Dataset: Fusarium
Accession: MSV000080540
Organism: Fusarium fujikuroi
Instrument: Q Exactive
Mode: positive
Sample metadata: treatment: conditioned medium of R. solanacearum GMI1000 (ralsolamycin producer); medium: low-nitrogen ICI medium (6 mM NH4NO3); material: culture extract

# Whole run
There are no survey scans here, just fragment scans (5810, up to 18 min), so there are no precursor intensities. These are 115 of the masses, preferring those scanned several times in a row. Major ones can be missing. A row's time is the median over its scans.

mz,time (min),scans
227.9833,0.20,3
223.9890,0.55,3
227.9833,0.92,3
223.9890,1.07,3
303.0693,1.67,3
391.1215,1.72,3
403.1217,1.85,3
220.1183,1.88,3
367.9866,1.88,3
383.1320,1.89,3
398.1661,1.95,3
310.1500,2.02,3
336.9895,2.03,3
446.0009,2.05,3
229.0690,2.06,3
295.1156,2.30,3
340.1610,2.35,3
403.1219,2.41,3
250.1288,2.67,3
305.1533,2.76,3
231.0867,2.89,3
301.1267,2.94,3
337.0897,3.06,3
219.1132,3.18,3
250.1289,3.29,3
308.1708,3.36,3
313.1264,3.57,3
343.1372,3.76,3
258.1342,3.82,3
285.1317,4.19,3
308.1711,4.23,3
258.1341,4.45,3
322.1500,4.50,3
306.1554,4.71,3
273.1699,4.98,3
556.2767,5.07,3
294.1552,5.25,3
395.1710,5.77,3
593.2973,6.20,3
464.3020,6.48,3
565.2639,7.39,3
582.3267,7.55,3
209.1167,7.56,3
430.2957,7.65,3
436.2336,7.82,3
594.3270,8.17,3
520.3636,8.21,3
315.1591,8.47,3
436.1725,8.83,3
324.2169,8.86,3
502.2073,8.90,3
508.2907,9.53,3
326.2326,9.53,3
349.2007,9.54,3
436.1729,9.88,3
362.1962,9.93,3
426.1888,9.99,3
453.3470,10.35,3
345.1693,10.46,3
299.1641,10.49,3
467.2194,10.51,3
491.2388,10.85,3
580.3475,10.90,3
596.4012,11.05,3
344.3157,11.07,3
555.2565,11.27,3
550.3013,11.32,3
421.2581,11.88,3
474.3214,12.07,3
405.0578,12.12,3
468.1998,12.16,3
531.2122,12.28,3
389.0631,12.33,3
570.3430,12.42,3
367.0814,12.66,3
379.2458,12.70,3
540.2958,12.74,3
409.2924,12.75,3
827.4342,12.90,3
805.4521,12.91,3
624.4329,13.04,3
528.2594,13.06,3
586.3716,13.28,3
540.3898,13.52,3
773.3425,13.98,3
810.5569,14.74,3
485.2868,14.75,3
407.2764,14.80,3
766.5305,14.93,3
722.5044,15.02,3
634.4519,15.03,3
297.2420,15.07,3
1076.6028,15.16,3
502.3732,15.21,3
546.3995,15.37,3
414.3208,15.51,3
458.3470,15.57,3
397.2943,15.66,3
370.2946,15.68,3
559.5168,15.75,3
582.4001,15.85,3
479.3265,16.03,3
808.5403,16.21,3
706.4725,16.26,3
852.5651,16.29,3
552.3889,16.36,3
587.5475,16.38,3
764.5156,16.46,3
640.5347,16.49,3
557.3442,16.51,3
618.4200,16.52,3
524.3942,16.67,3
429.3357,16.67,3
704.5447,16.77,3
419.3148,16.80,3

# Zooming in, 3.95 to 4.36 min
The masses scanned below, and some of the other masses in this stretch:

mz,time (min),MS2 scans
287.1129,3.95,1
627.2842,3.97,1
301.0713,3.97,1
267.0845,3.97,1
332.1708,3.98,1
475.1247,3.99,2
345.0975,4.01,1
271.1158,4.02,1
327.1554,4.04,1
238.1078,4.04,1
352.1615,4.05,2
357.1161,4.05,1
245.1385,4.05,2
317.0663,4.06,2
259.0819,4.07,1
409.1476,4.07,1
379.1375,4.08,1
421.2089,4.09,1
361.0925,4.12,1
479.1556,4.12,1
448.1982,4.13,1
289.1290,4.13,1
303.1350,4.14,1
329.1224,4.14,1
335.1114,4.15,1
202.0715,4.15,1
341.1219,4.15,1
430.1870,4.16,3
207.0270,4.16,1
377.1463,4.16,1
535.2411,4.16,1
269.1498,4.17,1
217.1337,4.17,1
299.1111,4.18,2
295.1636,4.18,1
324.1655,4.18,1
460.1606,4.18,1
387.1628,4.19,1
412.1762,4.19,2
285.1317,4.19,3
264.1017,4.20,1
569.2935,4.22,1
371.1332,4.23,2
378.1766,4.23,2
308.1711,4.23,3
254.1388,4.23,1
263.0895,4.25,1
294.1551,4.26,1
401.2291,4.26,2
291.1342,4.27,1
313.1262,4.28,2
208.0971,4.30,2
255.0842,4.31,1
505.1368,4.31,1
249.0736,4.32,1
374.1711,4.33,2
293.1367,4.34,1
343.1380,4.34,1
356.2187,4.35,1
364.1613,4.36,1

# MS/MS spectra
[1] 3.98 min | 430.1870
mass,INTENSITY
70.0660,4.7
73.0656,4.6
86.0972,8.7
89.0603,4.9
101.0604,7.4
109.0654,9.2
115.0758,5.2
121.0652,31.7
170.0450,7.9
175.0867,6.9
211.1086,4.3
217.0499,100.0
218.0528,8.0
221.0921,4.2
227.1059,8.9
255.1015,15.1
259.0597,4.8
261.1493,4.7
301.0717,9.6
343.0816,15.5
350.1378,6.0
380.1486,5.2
Best ion formula, uncertain: C23H28NO7+. This scan alone may not settle the call. (p = 0.73).
Assigned peaks: 70.0660 C4H8N+; 73.0656 C4H9O+; 86.0972 C5H12N+; 89.0603 C4H9O2+; 101.0604 C5H9O2+; 109.0654 C7H9O+; 115.0758 C6H11O2+; 170.0450 C7H8NO4+; 217.0499 C12H9O4+; 255.1015 C16H15O3+; 259.0597 C14H11O5+; 261.1493 C16H21O3+; 301.0717 C16H13O6+; 343.0816 C18H15O7+; 380.1486 C22H22NO5+

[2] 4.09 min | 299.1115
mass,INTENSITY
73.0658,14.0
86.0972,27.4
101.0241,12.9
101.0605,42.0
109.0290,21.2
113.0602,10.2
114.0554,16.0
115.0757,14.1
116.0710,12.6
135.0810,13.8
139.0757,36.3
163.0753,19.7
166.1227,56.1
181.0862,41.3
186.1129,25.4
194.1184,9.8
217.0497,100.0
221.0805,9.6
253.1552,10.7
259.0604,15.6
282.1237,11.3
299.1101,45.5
Likely calcium adduct ion: CaC8H23N2O7+. (p = 0.53)

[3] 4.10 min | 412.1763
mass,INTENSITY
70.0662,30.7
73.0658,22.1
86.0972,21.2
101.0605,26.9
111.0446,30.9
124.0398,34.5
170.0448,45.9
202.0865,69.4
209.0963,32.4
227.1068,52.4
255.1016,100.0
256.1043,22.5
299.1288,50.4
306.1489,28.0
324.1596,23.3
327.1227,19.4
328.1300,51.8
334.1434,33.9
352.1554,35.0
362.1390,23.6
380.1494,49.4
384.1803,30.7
Likely metal adduct ion. (p = 0.51)

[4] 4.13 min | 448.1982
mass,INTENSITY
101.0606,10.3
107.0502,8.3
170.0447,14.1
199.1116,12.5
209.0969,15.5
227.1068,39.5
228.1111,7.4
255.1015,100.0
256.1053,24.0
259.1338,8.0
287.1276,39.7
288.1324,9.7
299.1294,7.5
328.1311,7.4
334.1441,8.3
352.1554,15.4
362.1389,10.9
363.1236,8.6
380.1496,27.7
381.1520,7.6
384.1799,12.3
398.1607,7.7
Ion C23H30NO8+, likely [M+H]+ of C23H29NO8; structure open. This scan alone may not settle the call. (p = 0.70).
Assigned peaks: 101.0606 C5H9O2+; 107.0502 C7H7O+; 170.0447 C7H8NO4+; 199.1116 C14H15O+; 209.0969 C15H13O+; 227.1068 C15H15O2+; 255.1015 C16H15O3+; 259.1338 C16H19O3+; 287.1276 C17H19O4+; 299.1294 C18H19O4+; 334.1441 C21H20NO3+; 352.1554 C21H22NO4+; 362.1389 C22H20NO4+; 363.1236 C22H19O5+; 380.1496 C22H22NO5+; 384.1799 C22H26NO5+; 398.1607 C22H24NO6+

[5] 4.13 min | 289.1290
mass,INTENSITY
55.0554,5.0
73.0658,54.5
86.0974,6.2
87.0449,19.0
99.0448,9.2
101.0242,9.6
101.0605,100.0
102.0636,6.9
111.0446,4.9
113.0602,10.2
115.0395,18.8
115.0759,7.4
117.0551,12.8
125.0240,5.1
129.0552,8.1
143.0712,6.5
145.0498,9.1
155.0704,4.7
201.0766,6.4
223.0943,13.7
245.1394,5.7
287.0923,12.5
Formula candidates: C13H21O7+ 0.68; C14H17N4O3+ 0.32. The first would be C13H20O7 as [M+H]+. If C13H21O7+: fragments: 245.1394 C12H21O5+, 201.0766 C9H13O5+, 155.0704 C8H11O3+, 145.0498 C6H9O4+, 143.0712 C7H11O3+, 129.0552 C6H9O3+, 125.0240 C6H5O3+, 117.0551 C5H9O3+, 115.0759 C6H11O2+, 115.0395 C5H7O3+, 113.0602 C6H9O2+, 111.0446 C6H7O2+, 101.0605 C5H9O2+, 101.0242 C4H5O3+, 99.0448 C5H7O2+, 87.0449 C4H7O2+, 73.0658 C4H9O+, 55.0554 C4H7+.

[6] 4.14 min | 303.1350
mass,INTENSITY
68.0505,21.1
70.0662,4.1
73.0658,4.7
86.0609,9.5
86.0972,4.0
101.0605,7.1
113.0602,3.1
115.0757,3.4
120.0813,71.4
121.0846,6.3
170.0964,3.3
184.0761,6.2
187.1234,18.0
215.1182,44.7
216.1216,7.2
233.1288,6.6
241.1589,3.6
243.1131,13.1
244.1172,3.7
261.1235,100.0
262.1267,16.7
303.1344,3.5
[M+H]+ of C16H18N2O4; a weak lead is Nigrosporaamide A, CC(=O)OC1CC2C(=O)NC(Cc3ccccc3)C(=O)N2C1 or something close to it. (p = 0.61).
Assigned peaks: 68.0505 C4H6N+; 70.0662 C4H8N+; 73.0658 C4H9O+; 86.0609 C4H8NO+; 101.0605 C5H9O2+; 120.0813 C8H10N+; 184.0761 C12H10NO+; 187.1234 C12H15N2+; 215.1182 C13H15N2O+; 233.1288 C13H17N2O2+; 243.1131 C14H15N2O2+; 261.1235 C14H17N2O3+; 303.1344 precursor

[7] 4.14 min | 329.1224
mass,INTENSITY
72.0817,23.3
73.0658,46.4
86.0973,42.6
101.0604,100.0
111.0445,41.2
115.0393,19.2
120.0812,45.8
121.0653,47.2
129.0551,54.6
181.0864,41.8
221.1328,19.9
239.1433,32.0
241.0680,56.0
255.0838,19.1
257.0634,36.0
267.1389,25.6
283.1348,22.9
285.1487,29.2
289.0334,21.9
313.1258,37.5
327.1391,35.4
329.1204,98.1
Low-mass fragments fit 129.0551 C6H9O3+, 120.0812 C8H10N+, 115.0393 C5H7O3+, 111.0445 C6H7O2+, 101.0604 C5H9O2+, 86.0973 C5H12N+, 73.0658 C4H9O+, 72.0817 C4H10N+.

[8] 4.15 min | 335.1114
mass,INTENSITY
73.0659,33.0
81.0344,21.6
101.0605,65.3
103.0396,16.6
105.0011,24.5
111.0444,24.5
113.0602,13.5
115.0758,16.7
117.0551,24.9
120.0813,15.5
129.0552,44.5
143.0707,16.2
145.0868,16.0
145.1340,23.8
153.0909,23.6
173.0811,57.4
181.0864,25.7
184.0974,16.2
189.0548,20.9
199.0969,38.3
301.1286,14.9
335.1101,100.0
Precursor loses C6H10O4 to 189.0548. Low-mass fragments fit 145.1340 C7H17N2O+, 145.0868 C7H13O3+, 129.0552 C6H9O3+, 120.0813 C8H10N+, 117.0551 C5H9O3+, 115.0758 C6H11O2+, 113.0602 C6H9O2+, 111.0444 C6H7O2+, 103.0396 C4H7O3+, 101.0605 C5H9O2+, 81.0344 C5H5O+, 73.0659 C4H9O+.

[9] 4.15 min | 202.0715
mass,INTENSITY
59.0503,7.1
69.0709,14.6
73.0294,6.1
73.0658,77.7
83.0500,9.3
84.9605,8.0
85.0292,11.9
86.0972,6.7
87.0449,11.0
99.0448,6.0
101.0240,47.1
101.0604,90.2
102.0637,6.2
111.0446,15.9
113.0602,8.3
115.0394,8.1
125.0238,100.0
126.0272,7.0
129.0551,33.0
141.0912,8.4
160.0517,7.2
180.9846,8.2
Formula candidates: C8H12NO5+ 0.59. If C8H12NO5+: peaks explained: 129.0551 C6H9O3+, 125.0238 C6H5O3+, 115.0394 C5H7O3+, 113.0602 C6H9O2+, 111.0446 C6H7O2+, 101.0604 C5H9O2+, 101.0240 C4H5O3+, 99.0448 C5H7O2+, 87.0449 C4H7O2+, 86.0972 C5H12N+, 85.0292 C4H5O2+, 83.0500 C5H7O+, 73.0658 C4H9O+, 73.0294 C3H5O2+, 69.0709 C5H9+, 59.0503 C3H7O+.

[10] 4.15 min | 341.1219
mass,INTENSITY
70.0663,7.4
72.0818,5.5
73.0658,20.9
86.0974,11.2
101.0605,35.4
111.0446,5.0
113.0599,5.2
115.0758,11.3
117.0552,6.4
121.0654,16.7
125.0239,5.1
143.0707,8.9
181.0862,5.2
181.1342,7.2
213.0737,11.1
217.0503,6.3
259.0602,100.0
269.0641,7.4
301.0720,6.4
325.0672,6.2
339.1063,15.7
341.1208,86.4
Low-mass fragments fit 125.0239 C6H5O3+, 117.0552 C5H9O3+, 115.0758 C6H11O2+, 111.0446 C6H7O2+, 101.0605 C5H9O2+, 86.0974 C5H12N+, 73.0658 C4H9O+, 72.0818 C4H10N+.

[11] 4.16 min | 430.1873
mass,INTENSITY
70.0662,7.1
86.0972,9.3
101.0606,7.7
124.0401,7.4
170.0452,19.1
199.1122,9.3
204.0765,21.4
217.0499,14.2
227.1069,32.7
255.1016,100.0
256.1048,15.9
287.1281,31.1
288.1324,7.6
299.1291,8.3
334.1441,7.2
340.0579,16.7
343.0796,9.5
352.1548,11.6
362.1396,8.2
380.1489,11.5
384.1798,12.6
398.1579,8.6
Ion C23H28NO7+, likely [M+H]+ of C23H27NO7; structure open. (p = 0.79).
Assigned peaks: 70.0662 C4H8N+; 86.0972 C5H12N+; 101.0606 C5H9O2+; 124.0401 C6H6NO2+; 170.0452 C7H8NO4+; 199.1122 C14H15O+; 217.0499 C12H9O4+; 227.1069 C15H15O2+; 255.1016 C16H15O3+; 287.1281 C17H19O4+; 299.1291 C18H19O4+; 334.1441 C21H20NO3+; 352.1548 C21H22NO4+; 362.1396 C22H20NO4+; 380.1489 C22H22NO5+; 384.1798 C22H26NO5+

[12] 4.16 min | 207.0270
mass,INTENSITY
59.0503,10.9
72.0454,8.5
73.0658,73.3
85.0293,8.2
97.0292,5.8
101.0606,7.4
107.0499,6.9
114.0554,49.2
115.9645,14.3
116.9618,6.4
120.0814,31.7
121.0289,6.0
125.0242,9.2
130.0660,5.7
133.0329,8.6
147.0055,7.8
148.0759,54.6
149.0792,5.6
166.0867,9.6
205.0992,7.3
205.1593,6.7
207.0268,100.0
Precursor loses C2H4O2 to 147.0055, C3H9NO2 to 115.9645. Low-mass fragments fit 125.0242 C6H5O3+, 107.0499 C7H7O+, 97.0292 C5H5O2+, 85.0293 C4H5O2+, 72.0454 C3H6NO+.

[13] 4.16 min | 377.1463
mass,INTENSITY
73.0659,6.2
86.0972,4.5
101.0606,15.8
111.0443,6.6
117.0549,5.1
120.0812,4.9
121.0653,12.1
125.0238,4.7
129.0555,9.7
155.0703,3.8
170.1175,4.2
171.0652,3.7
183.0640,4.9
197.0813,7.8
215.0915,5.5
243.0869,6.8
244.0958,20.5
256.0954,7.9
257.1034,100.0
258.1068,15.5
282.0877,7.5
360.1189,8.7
Best ion formula, uncertain: C17H21N4O6+. This spectrum alone may not be enough to confirm it. (p = 0.60).
Assigned peaks: 73.0659 C4H9O+; 86.0972 C5H12N+; 101.0606 C5H9O2+; 111.0443 C6H7O2+; 117.0549 C5H9O3+; 120.0812 C8H10N+; 125.0238 C6H5O3+; 129.0555 C6H9O3+; 170.1175 C9H16NO2+; 197.0813 C10H13O4+; 215.0915 C10H15O5+; 243.0869 C11H15O6+; 282.0877 C15H12N3O3+; 360.1189 C17H18N3O6+

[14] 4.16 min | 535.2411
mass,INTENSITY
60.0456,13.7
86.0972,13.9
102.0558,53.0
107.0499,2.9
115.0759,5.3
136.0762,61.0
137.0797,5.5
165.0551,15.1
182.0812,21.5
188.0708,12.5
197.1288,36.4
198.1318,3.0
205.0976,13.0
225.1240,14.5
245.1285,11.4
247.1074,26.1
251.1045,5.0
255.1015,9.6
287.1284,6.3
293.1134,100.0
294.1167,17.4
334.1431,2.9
Low-mass fragments fit 136.0762 C8H10NO+, 115.0759 C6H11O2+, 102.0558 C4H8NO2+, 86.0972 C5H12N+.

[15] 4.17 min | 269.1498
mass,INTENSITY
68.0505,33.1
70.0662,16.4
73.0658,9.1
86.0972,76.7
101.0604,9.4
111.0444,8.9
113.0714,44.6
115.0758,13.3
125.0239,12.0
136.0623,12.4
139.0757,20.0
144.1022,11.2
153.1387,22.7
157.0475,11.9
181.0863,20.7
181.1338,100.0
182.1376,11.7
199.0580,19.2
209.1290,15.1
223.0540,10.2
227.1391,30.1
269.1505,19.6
Ion C13H21N2O4+, likely [M+H]+ of C13H20N2O4; structure open. (p = 0.75).
Assigned peaks: 68.0505 C4H6N+; 70.0662 C4H8N+; 73.0658 C4H9O+; 86.0972 C5H12N+; 101.0604 C5H9O2+; 111.0444 C6H7O2+; 113.0714 C5H9N2O+; 125.0239 C6H5O3+; 139.0757 C8H11O2+; 144.1022 C7H14NO2+; 153.1387 C9H17N2+; 181.0863 C10H13O3+; 181.1338 C10H17N2O+; 209.1290 C11H17N2O2+; 227.1391 C11H19N2O3+; 269.1505 precursor

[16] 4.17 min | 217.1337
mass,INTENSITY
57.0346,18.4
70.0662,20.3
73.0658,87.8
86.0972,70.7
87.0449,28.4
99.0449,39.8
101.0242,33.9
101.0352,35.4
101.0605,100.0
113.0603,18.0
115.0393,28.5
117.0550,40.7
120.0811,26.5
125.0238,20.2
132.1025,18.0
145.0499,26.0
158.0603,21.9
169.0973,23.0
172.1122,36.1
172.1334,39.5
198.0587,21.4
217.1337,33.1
Best ion formula, uncertain: C13H17N2O+. May be an in-source fragment. Some main peaks are unassigned, so the spectrum may be mixed.

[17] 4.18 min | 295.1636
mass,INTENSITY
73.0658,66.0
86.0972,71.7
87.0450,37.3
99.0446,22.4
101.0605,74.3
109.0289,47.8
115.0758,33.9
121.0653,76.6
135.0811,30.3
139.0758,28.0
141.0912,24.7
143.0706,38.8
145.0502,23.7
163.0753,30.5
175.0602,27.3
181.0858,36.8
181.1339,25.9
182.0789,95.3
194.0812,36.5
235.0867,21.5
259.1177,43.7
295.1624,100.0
Low-mass fragments fit 115.0758 C6H11O2+, 101.0605 C5H9O2+, 99.0446 C5H7O2+, 87.0450 C4H7O2+, 86.0972 C5H12N+, 73.0658 C4H9O+.

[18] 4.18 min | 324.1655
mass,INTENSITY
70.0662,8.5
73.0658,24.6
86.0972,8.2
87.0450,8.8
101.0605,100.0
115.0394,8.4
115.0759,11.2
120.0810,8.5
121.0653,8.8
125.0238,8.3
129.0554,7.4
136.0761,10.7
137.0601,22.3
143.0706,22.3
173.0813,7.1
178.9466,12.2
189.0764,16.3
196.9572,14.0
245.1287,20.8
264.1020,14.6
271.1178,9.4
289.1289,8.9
Formula candidates: C13H26NO8+ 0.67. If C13H26NO8+: fragments: 289.1289 C13H21O7+, 271.1178 C13H19O6+, 189.0764 C8H13O5+, 173.0813 C8H13O4+, 143.0706 C7H11O3+, 137.0601 C8H9O2+, 129.0554 C6H9O3+, 125.0238 C6H5O3+, 115.0759 C6H11O2+, 115.0394 C5H7O3+, 101.0605 C5H9O2+, 87.0450 C4H7O2+, 73.0658 C4H9O+.

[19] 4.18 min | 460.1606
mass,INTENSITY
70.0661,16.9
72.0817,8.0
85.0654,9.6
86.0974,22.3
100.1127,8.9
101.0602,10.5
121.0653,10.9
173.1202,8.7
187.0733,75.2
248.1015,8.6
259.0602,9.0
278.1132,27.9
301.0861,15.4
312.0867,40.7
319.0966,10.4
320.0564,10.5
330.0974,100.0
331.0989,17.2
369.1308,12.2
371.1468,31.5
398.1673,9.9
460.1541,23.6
Low-mass fragments fit 101.0602 C5H9O2+, 100.1127 C6H14N+, 86.0974 C5H12N+, 85.0654 C5H9O+, 72.0817 C4H10N+, 70.0661 C4H8N+.

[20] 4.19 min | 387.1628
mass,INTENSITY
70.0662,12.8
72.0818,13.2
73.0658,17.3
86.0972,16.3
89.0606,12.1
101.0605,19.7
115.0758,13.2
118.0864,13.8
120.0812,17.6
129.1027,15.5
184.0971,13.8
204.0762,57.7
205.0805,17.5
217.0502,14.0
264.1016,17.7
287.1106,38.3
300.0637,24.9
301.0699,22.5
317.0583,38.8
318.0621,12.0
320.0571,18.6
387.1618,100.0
Low-mass fragments fit 129.1027 C6H13N2O+, 120.0812 C8H10N+, 118.0864 C5H12NO2+, 115.0758 C6H11O2+, 101.0605 C5H9O2+, 89.0606 C4H9O2+, 86.0972 C5H12N+, 73.0658 C4H9O+, 72.0818 C4H10N+, 70.0662 C4H8N+.

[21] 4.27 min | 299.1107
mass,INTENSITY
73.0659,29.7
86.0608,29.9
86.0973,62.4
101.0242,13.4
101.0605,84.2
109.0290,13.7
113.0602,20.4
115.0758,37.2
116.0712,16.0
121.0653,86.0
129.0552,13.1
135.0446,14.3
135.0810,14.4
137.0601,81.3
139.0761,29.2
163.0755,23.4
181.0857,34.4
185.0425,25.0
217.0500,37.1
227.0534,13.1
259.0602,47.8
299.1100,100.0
Low-mass fragments fit 129.0552 C6H9O3+, 116.0712 C5H10NO2+, 115.0758 C6H11O2+, 113.0602 C6H9O2+, 109.0290 C6H5O2+, 101.0605 C5H9O2+, 101.0242 C4H5O3+, 86.0973 C5H12N+, 86.0608 C4H8NO+, 73.0659 C4H9O+.

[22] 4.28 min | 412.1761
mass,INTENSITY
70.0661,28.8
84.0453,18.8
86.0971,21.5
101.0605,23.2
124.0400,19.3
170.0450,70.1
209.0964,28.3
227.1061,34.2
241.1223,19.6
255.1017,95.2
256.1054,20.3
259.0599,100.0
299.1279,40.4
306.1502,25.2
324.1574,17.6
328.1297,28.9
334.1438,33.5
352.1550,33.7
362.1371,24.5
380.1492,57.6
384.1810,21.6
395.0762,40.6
Best ion formula, uncertain: C23H26NO6+. Another ion of the same compound would help confirm this. (p = 0.71).
Assigned peaks: 70.0661 C4H8N+; 84.0453 C4H6NO+; 86.0971 C5H12N+; 101.0605 C5H9O2+; 124.0400 C6H6NO2+; 170.0450 C7H8NO4+; 209.0964 C15H13O+; 227.1061 C15H15O2+; 241.1223 C16H17O2+; 255.1017 C16H15O3+; 259.0599 C14H11O5+; 299.1279 C18H19O4+; 306.1502 C20H20NO2+; 334.1438 C21H20NO3+; 352.1550 C21H22NO4+; 380.1492 C22H22NO5+; 384.1810 C22H26NO5+

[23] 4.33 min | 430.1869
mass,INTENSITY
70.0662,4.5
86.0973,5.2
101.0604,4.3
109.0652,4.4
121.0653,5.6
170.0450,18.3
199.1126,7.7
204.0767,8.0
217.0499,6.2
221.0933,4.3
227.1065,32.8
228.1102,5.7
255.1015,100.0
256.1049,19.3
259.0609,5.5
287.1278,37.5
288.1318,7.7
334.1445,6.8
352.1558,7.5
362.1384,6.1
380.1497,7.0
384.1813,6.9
Ion C23H28NO7+, likely [M+H]+ of C23H27NO7; structure open. (p = 0.80).
Assigned peaks: 70.0662 C4H8N+; 86.0973 C5H12N+; 101.0604 C5H9O2+; 109.0652 C7H9O+; 170.0450 C7H8NO4+; 199.1126 C14H15O+; 217.0499 C12H9O4+; 227.1065 C15H15O2+; 255.1015 C16H15O3+; 259.0609 C14H11O5+; 287.1278 C17H19O4+; 334.1445 C21H20NO3+; 352.1558 C21H22NO4+; 362.1384 C22H20NO4+; 380.1497 C22H22NO5+; 384.1813 C22H26NO5+

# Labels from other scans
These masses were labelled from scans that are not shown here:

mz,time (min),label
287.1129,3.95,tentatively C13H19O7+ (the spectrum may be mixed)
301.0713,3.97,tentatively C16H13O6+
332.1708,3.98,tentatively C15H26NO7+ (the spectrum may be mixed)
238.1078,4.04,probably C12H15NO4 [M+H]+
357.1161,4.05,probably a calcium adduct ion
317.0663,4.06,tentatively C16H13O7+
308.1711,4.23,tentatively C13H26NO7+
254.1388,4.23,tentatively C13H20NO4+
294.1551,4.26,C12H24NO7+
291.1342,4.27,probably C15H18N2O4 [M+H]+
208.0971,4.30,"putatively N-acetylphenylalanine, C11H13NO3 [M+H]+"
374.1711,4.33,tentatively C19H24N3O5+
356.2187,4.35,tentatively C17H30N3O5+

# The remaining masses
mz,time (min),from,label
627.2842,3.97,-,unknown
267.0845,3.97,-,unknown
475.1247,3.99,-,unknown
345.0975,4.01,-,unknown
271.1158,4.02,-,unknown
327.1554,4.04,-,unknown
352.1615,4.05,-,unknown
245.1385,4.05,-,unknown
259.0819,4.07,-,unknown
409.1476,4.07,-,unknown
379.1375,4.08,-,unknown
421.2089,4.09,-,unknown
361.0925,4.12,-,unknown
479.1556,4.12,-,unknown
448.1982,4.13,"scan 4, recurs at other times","probably C23H29NO8 [M+H]+ (perhaps background, or a peak's tail)"
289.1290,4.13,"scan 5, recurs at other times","unknown (perhaps background, or a peak's tail)"
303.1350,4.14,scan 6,"tentatively Nigrosporaamide A or an isomer, C16H18N2O4 [M+H]+"
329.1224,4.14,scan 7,unknown
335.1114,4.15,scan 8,unknown
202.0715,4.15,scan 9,unknown
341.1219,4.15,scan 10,unknown
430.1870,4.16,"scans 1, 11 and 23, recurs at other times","probably C23H27NO7 [M+H]+ (perhaps background, or a peak's tail)"
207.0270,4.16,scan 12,unknown
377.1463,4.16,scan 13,tentatively C17H21N4O6+
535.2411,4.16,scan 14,unknown
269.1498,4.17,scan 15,probably C13H20N2O4 [M+H]+
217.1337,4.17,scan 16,tentatively C13H17N2O+ (the spectrum may be mixed)
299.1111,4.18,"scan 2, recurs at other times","probably a calcium adduct ion (perhaps background, or a peak's tail)"
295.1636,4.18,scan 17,unknown
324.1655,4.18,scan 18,unknown
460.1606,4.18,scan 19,unknown
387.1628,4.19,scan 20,unknown
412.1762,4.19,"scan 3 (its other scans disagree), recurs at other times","probably a metal adduct ion (perhaps background, or a peak's tail)"
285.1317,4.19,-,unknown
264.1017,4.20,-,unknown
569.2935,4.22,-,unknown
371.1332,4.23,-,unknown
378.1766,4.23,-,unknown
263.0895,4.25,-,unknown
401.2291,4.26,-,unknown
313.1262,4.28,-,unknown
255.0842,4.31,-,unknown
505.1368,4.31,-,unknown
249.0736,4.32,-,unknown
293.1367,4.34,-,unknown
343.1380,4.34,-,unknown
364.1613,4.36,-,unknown